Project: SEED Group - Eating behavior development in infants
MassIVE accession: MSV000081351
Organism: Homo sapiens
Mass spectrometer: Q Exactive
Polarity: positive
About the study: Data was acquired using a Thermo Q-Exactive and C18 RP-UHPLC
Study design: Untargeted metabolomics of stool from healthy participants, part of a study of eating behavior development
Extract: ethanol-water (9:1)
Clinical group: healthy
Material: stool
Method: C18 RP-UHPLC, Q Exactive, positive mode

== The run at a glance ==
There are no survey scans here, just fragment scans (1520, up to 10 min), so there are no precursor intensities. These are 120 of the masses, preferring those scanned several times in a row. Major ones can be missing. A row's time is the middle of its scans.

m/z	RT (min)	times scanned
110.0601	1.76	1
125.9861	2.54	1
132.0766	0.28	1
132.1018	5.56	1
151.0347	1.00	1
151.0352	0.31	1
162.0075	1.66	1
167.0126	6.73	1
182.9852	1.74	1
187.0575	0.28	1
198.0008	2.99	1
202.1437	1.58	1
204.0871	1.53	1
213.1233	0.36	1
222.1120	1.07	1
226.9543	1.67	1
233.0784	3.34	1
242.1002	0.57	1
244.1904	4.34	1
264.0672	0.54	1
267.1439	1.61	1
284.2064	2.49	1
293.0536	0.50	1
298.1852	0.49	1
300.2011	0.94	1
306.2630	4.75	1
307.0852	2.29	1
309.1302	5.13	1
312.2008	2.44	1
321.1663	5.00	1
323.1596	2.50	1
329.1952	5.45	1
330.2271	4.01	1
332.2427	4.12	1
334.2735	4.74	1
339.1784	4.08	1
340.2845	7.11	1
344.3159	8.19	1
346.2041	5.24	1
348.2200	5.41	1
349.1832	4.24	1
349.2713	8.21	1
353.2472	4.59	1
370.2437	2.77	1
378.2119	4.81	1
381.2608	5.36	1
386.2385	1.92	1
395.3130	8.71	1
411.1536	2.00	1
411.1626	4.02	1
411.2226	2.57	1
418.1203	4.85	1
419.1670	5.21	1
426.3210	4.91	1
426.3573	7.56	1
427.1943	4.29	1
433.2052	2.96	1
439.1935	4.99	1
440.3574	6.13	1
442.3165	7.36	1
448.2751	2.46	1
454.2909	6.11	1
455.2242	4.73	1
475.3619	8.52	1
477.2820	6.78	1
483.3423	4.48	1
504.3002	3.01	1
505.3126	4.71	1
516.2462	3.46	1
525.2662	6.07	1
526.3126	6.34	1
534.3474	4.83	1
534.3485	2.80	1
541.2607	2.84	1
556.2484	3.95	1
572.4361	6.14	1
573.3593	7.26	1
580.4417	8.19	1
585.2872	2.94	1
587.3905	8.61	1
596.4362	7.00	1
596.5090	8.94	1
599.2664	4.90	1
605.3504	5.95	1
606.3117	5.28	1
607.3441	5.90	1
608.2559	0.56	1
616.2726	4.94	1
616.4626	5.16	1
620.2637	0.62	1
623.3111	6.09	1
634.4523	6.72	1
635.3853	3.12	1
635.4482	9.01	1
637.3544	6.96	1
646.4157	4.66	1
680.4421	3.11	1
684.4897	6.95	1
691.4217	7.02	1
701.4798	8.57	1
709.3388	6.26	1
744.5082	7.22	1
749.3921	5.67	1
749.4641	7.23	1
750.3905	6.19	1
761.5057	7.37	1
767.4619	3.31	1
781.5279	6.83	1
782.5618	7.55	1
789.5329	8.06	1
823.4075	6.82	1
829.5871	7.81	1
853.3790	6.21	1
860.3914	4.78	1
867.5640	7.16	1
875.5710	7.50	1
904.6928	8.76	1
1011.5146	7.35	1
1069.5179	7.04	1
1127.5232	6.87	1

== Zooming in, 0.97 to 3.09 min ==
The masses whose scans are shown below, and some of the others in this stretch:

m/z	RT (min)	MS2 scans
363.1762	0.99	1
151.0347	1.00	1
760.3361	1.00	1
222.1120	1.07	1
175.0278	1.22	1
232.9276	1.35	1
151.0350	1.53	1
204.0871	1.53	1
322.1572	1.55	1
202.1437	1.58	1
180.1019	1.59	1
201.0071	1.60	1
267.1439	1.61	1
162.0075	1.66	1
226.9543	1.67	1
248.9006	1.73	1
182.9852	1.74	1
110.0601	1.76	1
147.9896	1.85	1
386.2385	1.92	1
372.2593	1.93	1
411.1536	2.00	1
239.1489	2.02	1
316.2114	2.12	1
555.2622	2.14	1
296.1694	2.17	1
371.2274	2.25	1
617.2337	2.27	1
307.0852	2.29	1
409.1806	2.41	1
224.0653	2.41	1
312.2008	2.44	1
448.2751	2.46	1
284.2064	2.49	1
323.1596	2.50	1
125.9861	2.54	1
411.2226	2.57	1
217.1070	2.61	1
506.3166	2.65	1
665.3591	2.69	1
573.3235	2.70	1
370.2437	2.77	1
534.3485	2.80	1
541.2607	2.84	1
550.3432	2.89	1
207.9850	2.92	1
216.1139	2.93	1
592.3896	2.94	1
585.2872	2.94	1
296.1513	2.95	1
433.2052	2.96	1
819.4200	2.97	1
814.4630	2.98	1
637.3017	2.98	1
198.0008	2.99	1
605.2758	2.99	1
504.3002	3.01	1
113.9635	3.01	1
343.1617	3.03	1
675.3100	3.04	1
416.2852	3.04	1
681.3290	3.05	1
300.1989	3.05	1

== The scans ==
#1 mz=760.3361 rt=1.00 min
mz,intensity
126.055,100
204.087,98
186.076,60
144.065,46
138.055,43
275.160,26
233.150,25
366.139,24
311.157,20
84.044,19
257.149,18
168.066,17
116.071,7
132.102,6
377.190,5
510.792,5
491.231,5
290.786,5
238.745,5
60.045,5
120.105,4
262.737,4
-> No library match. No confident formula. Low-mass fragments fit 168.066 C8H10NO3+, 144.065 C6H10NO3+, 132.102 C6H14NO2+, 126.055 C6H8NO2+, 116.071 C5H10NO2+, 84.044 C4H6NO+. Commonly read as 84.044 (glutamate or glutamine fragment), though other structures fit.

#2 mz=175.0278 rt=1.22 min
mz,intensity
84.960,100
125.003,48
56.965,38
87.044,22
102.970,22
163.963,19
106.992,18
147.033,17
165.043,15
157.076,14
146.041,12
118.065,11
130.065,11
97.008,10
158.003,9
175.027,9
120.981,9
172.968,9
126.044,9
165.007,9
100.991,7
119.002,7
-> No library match. No confident formula. Mass differences fit CO to 147.033. Low-mass fragments fit 87.044 C4H7O2+.

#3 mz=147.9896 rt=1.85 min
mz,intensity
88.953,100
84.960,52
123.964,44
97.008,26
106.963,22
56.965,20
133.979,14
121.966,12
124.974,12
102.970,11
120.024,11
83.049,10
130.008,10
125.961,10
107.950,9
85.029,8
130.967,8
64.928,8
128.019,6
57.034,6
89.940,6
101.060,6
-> Likely inorganic or metal-containing ion. Confidence 0.80.

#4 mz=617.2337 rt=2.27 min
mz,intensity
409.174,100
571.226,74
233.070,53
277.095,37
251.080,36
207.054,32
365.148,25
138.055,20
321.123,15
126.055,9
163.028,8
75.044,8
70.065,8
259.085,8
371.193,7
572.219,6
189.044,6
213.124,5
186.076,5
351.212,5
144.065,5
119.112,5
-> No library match. No confident formula. Low-mass fragments fit 138.055 C7H8NO2+, 126.055 C6H8NO2+, 75.044 C3H7O2+, 70.065 C4H8N+.

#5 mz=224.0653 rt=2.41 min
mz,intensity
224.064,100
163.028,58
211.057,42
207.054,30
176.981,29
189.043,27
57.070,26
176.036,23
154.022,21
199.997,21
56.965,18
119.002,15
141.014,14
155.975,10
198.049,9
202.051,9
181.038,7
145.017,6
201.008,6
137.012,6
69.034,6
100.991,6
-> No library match. No confident formula. Low-mass fragments fit 69.034 C4H5O+.

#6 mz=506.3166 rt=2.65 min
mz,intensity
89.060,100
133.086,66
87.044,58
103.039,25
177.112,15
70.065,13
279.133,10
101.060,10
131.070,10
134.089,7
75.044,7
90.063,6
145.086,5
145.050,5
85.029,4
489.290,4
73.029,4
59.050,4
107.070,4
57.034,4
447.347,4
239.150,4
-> Likely formula C21H44O12 ([M+NH4]+, ion C21H48NO12+). Confidence 0.97.
Peak formulas, by exact mass: 489.290: C21H45O12+ (NH3 lost); 177.112: C8H17O4+; 145.086: C7H13O3+; 145.050: C6H9O4+; 131.070: C6H11O3+; 107.070: C4H11O3+; 103.039: C4H7O3+; 101.060: C5H9O2+; 89.060: C4H9O2+; 87.044: C4H7O2+; 85.029: C4H5O2+; 75.044: C3H7O2+; 73.029: C3H5O2+; 59.050: C3H7O+

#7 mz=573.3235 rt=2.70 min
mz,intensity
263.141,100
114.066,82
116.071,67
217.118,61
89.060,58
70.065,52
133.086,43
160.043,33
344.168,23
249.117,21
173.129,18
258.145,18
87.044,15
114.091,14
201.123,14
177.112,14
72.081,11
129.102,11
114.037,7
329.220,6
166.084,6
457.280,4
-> Ion formula probably C25H45N6O9+. This scan alone may not settle the call. Confidence 0.74.
Peak formulas, by exact mass: 344.168: C11H26N3O9+; 263.141: C17H17N3+•; 258.145: C11H20N3O4+; 217.118: C9H17N2O4+; 201.123: C9H17N2O3+; 173.129: C8H17N2O2+; 129.102: C6H13N2O+; 116.071: C5H10NO2+; 114.091: C6H12NO+; 114.066: C4H8N3O+; 89.060: C4H9O2+; 87.044: C4H7O2+; 72.081: C4H10N+; 70.065: C4H8N+

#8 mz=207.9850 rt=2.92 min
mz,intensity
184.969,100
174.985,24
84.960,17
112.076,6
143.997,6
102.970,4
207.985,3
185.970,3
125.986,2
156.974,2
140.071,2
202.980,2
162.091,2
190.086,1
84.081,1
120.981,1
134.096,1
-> Likely inorganic or metal-containing ion. Confidence 0.80.

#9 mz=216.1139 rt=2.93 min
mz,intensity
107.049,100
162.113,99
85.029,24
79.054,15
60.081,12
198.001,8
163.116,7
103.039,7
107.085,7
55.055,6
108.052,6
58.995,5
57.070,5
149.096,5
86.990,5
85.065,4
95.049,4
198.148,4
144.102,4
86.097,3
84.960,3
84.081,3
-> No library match. No confident formula. Low-mass fragments fit 107.085 C8H11+, 107.049 C7H7O+, 79.054 C6H7+, 60.081 C3H10N+, 57.070 C4H9+, 55.055 C4H7+.

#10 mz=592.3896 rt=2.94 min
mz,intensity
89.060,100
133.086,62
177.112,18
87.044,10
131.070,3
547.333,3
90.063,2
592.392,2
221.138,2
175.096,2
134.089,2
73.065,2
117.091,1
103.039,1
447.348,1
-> Likely formula C26H54O13 ([M+NH4]+, ion C26H58NO13+). Confidence 0.77. Likely class: Organooxygen compounds.
Candidates for C26H54O13 [M+NH4]+, with the chance of each: CCOCCOCCOCCOCCOCCOCCOCCOCCOCCOCCOCCOCCO 43%; OCCOCCOCCOCCOCCOCCCCOCCOCCOCCOCCOCCOCCO 5%; other 52%
Peak formulas, by exact mass: 592.392: precursor; 177.112: C8H17O4+; 89.060: C4H9O2+; 87.044: C4H7O2+

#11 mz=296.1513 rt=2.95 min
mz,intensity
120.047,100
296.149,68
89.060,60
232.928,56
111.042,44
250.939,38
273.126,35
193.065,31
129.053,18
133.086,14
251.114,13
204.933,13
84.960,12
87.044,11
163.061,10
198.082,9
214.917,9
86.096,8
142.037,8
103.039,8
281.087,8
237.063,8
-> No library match. No confident formula. Low-mass fragments fit 103.039 C4H7O3+, 89.060 C4H9O2+, 87.044 C4H7O2+, 86.096 C5H12N+. Commonly read as 89.060 (polyethylene glycol unit), though other structures fit.

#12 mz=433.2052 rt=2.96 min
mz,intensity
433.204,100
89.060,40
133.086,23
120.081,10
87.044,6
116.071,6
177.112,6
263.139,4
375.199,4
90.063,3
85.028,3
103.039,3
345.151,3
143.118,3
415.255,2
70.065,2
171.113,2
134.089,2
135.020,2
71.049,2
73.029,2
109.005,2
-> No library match. No confident formula. Low-mass fragments fit 171.113 C8H15N2O2+, 143.118 C7H15N2O+, 120.081 C8H10N+, 116.071 C5H10NO2+, 103.039 C4H7O3+, 89.060 C4H9O2+, 87.044 C4H7O2+, 85.028 C4H5O2+, 70.065 C4H8N+. Commonly read as 120.081 (phenylalanine immonium), 89.060 (polyethylene glycol unit), though other structures fit.

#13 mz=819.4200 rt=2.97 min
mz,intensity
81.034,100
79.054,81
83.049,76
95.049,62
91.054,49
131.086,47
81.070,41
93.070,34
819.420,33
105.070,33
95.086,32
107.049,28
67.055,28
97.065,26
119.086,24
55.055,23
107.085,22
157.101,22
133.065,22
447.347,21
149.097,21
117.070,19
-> Ion formula probably C34H68NaO20+. Another ion of the same compound would help confirm this. Confidence 0.62.
Peak formulas, by exact mass: 819.420: precursor; 447.347: C28H47O4+; 157.101: C12H13+; 149.097: C10H13O+; 133.065: C9H9O+; 131.086: C10H11+; 119.086: C9H11+; 117.070: C9H9+; 107.085: C8H11+; 107.049: C7H7O+; 105.070: C8H9+; 97.065: C6H9O+; 95.086: C7H11+; 95.049: C6H7O+; 93.070: C7H9+; 91.054: C7H7+; 83.049: C5H7O+; 81.070: C6H9+; 81.034: C5H5O+; 79.054: C6H7+; 67.055: C5H7+; 55.055: C4H7+

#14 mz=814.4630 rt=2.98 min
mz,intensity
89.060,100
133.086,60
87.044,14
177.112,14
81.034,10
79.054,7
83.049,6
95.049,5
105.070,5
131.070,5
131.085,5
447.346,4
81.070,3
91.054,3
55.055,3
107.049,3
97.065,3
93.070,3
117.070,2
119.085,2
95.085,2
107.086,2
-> Likely formula C34H68O20 ([M+NH4]+, ion C34H72NO20+). Confidence 0.73.
Candidates for C34H68O20 [M+NH4]+, with the chance of each: OCCOCCOCCOCCOCCOCCOCCOCCOCCOCCOCCOCCOCCOCCOC1OC(CO)C(O)C(O)C1O (in silico) 15%; other 85%
Peak formulas, by exact mass: 177.112: C8H17O4+; 131.085: C10H11+; 131.070: C6H11O3+; 105.070: C8H9+; 95.049: C6H7O+; 89.060: C4H9O2+; 87.044: C4H7O2+; 83.049: C5H7O+; 81.034: C5H5O+; 79.054: C6H7+

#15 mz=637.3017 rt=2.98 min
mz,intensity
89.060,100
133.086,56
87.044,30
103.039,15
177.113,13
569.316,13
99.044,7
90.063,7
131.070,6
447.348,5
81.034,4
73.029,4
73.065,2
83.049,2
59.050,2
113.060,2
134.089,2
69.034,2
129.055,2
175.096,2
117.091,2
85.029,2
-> Ion formula probably C37H41N4O6+. This spectrum alone may not be enough to confirm it. Confidence 0.59.
Candidates for C37H40N4O6 [M+H]+, with the chance of each: C=Cc1c(C)c2cc3nc(c(CC(=O)OC)c4nc(cc5[nH]c(cc1[nH]2)c(C)c5CC)C(C)=C4C(=O)OC)C(=CCC(=O)OC)C3C 14%; other 86%
Peak formulas, by exact mass: 131.070: C6H11O3+; 103.039: C4H7O3+; 99.044: C5H7O2+; 87.044: C4H7O2+; 81.034: C5H5O+; 73.029: C3H5O2+

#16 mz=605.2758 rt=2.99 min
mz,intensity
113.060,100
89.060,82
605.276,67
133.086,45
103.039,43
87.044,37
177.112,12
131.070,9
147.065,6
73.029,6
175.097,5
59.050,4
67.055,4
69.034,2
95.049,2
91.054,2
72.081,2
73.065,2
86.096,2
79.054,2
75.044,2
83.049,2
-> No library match. No confident formula. Low-mass fragments fit 147.065 C6H11O4+, 131.070 C6H11O3+, 113.060 C6H9O2+, 103.039 C4H7O3+, 89.060 C4H9O2+, 87.044 C4H7O2+, 73.029 C3H5O2+. Commonly read as 89.060 (polyethylene glycol unit), though other structures fit.

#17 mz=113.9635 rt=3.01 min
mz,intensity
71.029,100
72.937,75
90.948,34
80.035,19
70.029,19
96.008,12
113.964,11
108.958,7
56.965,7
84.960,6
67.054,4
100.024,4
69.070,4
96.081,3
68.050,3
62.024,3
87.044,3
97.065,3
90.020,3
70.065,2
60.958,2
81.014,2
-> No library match. No confident formula.

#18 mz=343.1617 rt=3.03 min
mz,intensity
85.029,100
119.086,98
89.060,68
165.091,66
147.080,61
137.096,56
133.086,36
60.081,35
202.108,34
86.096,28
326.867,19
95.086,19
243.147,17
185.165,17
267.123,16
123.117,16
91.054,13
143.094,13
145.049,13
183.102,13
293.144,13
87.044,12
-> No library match. No confident formula. Low-mass fragments fit 137.096 C9H13O+, 123.117 C9H15+, 119.086 C9H11+, 95.086 C7H11+, 91.054 C7H7+, 89.060 C4H9O2+, 87.044 C4H7O2+, 86.096 C5H12N+, 85.029 C4H5O2+, 60.081 C3H10N+. Commonly read as 89.060 (polyethylene glycol unit), 86.096 (leucine or isoleucine immonium), 85.029 (the acylcarnitine marker), though other structures fit.

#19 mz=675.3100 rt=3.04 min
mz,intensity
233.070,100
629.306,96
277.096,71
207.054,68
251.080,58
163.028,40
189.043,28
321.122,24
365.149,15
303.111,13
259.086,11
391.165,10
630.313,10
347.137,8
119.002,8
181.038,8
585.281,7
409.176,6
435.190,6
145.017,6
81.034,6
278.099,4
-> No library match. No confident formula. Mass differences fit CH2O2 to 629.306. Low-mass fragments fit 81.034 C5H5O+.

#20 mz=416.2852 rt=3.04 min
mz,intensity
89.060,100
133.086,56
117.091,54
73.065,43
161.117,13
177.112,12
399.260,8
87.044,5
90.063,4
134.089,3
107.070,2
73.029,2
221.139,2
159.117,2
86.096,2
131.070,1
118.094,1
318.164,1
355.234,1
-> [M+NH4]+ of C18H38O9, probably 3,6,9,12,15,18,21,24-octaoxahexacosan-1-ol, CCOCCOCCOCCOCCOCCOCCOCCOCCO. Confidence 0.74. Likely class: Organooxygen compounds.
Candidates for C18H38O9 [M+NH4]+, with the chance of each: 3,6,9,12,15,18,21,24-octaoxahexacosan-1-ol, CCOCCOCCOCCOCCOCCOCCOCCOCCO 74%; other 26%
Peak formulas, by exact mass: 399.260: C18H39O9+ (NH3 lost); 177.112: C8H17O4+; 161.117: C8H17O3+; 117.091: C6H13O2+; 89.060: C4H9O2+; 87.044: C4H7O2+; 73.065: C4H9O+

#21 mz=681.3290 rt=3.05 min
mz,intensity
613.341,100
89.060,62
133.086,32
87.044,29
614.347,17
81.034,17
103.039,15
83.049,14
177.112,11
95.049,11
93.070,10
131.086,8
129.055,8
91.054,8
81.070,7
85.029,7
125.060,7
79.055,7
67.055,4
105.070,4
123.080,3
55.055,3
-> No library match. Candidate ion formulas, none certain: C35H53O11S+ 0.50; C31H53O16+ 0.18. Low-mass fragments fit 131.086 C10H11+, 129.055 C6H9O3+, 125.060 C7H9O2+, 103.039 C4H7O3+, 95.049 C6H7O+, 93.070 C7H9+, 91.054 C7H7+, 89.060 C4H9O2+, 87.044 C4H7O2+, 85.029 C4H5O2+, 83.049 C5H7O+, 81.070 C6H9+, 81.034 C5H5O+, 79.055 C6H7+. Commonly read as 89.060 (polyethylene glycol unit), though other structures fit.

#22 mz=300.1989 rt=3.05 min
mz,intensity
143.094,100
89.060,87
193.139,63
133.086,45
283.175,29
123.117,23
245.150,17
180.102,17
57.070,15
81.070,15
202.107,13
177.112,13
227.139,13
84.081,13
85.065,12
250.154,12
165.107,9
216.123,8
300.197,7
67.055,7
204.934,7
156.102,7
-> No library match. No confident formula. Low-mass fragments fit 123.117 C9H15+, 89.060 C4H9O2+, 85.065 C5H9O+, 84.081 C5H10N+, 81.070 C6H9+, 67.055 C5H7+, 57.070 C4H9+. Commonly read as 89.060 (polyethylene glycol unit), though other structures fit.

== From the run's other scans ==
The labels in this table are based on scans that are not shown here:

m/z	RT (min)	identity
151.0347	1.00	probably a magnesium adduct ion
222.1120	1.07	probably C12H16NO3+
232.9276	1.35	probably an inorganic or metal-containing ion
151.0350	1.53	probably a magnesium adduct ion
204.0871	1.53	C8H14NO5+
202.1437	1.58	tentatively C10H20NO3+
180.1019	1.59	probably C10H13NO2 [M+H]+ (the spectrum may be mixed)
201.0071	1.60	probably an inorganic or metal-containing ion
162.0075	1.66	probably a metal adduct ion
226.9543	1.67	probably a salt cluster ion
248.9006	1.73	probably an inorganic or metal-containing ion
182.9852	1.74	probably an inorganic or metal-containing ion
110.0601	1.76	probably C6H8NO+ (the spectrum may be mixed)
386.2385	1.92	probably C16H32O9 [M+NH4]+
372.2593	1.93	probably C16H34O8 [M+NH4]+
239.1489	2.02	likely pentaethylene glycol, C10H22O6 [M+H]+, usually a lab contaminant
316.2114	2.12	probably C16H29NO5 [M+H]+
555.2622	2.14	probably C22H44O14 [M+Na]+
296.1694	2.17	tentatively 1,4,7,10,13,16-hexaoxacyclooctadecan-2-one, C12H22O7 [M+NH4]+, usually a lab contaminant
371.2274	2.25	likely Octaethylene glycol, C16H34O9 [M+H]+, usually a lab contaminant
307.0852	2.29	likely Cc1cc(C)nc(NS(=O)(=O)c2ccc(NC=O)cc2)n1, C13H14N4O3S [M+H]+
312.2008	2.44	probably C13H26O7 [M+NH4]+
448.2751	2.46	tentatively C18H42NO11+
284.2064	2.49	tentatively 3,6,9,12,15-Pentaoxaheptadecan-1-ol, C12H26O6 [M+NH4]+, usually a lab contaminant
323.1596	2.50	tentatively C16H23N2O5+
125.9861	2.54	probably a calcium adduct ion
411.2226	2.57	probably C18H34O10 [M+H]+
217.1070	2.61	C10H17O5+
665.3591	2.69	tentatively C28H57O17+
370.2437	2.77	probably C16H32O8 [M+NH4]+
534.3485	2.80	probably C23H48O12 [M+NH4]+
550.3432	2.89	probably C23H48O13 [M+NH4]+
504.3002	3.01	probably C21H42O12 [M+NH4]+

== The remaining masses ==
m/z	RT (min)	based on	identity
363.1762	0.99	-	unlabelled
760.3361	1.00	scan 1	unlabelled
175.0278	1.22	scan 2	unlabelled
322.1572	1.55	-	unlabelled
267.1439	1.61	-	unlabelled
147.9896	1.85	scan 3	probably an inorganic or metal-containing ion
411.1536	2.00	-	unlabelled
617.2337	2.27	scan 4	unlabelled
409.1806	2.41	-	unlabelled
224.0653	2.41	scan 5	unlabelled
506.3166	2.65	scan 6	probably C21H44O12 [M+NH4]+
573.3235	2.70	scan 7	tentatively C25H45N6O9+
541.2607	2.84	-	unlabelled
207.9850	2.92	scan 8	probably an inorganic or metal-containing ion
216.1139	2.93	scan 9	unlabelled
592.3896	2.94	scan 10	probably C26H54O13 [M+NH4]+, in a PEG-type series, so probably a contaminant
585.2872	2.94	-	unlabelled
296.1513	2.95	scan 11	unlabelled
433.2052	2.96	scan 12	unlabelled
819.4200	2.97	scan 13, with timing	probably [M+Na]+ of the molecule that gives 814.4630 (C34H68O20), in a PEG-type series, so probably a contaminant
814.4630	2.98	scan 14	probably C34H68O20 [M+NH4]+, in a PEG-type series, so probably a contaminant
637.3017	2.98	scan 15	tentatively C37H41N4O6+
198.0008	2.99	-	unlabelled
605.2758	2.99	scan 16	unlabelled
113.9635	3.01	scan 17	unlabelled
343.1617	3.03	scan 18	unlabelled
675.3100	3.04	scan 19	unlabelled
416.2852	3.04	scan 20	likely 3,6,9,12,15,18,21,24-octaoxahexacosan-1-ol, C18H38O9 [M+NH4]+, usually a lab contaminant
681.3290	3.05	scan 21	unlabelled
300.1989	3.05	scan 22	unlabelled

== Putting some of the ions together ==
- At 2.98 min, 2 masses probably come from one molecule, C34H68O20, in a PEG-type series, so probably a contaminant: 814.4630 [M+NH4]+ and 819.4200 [M+Na]+.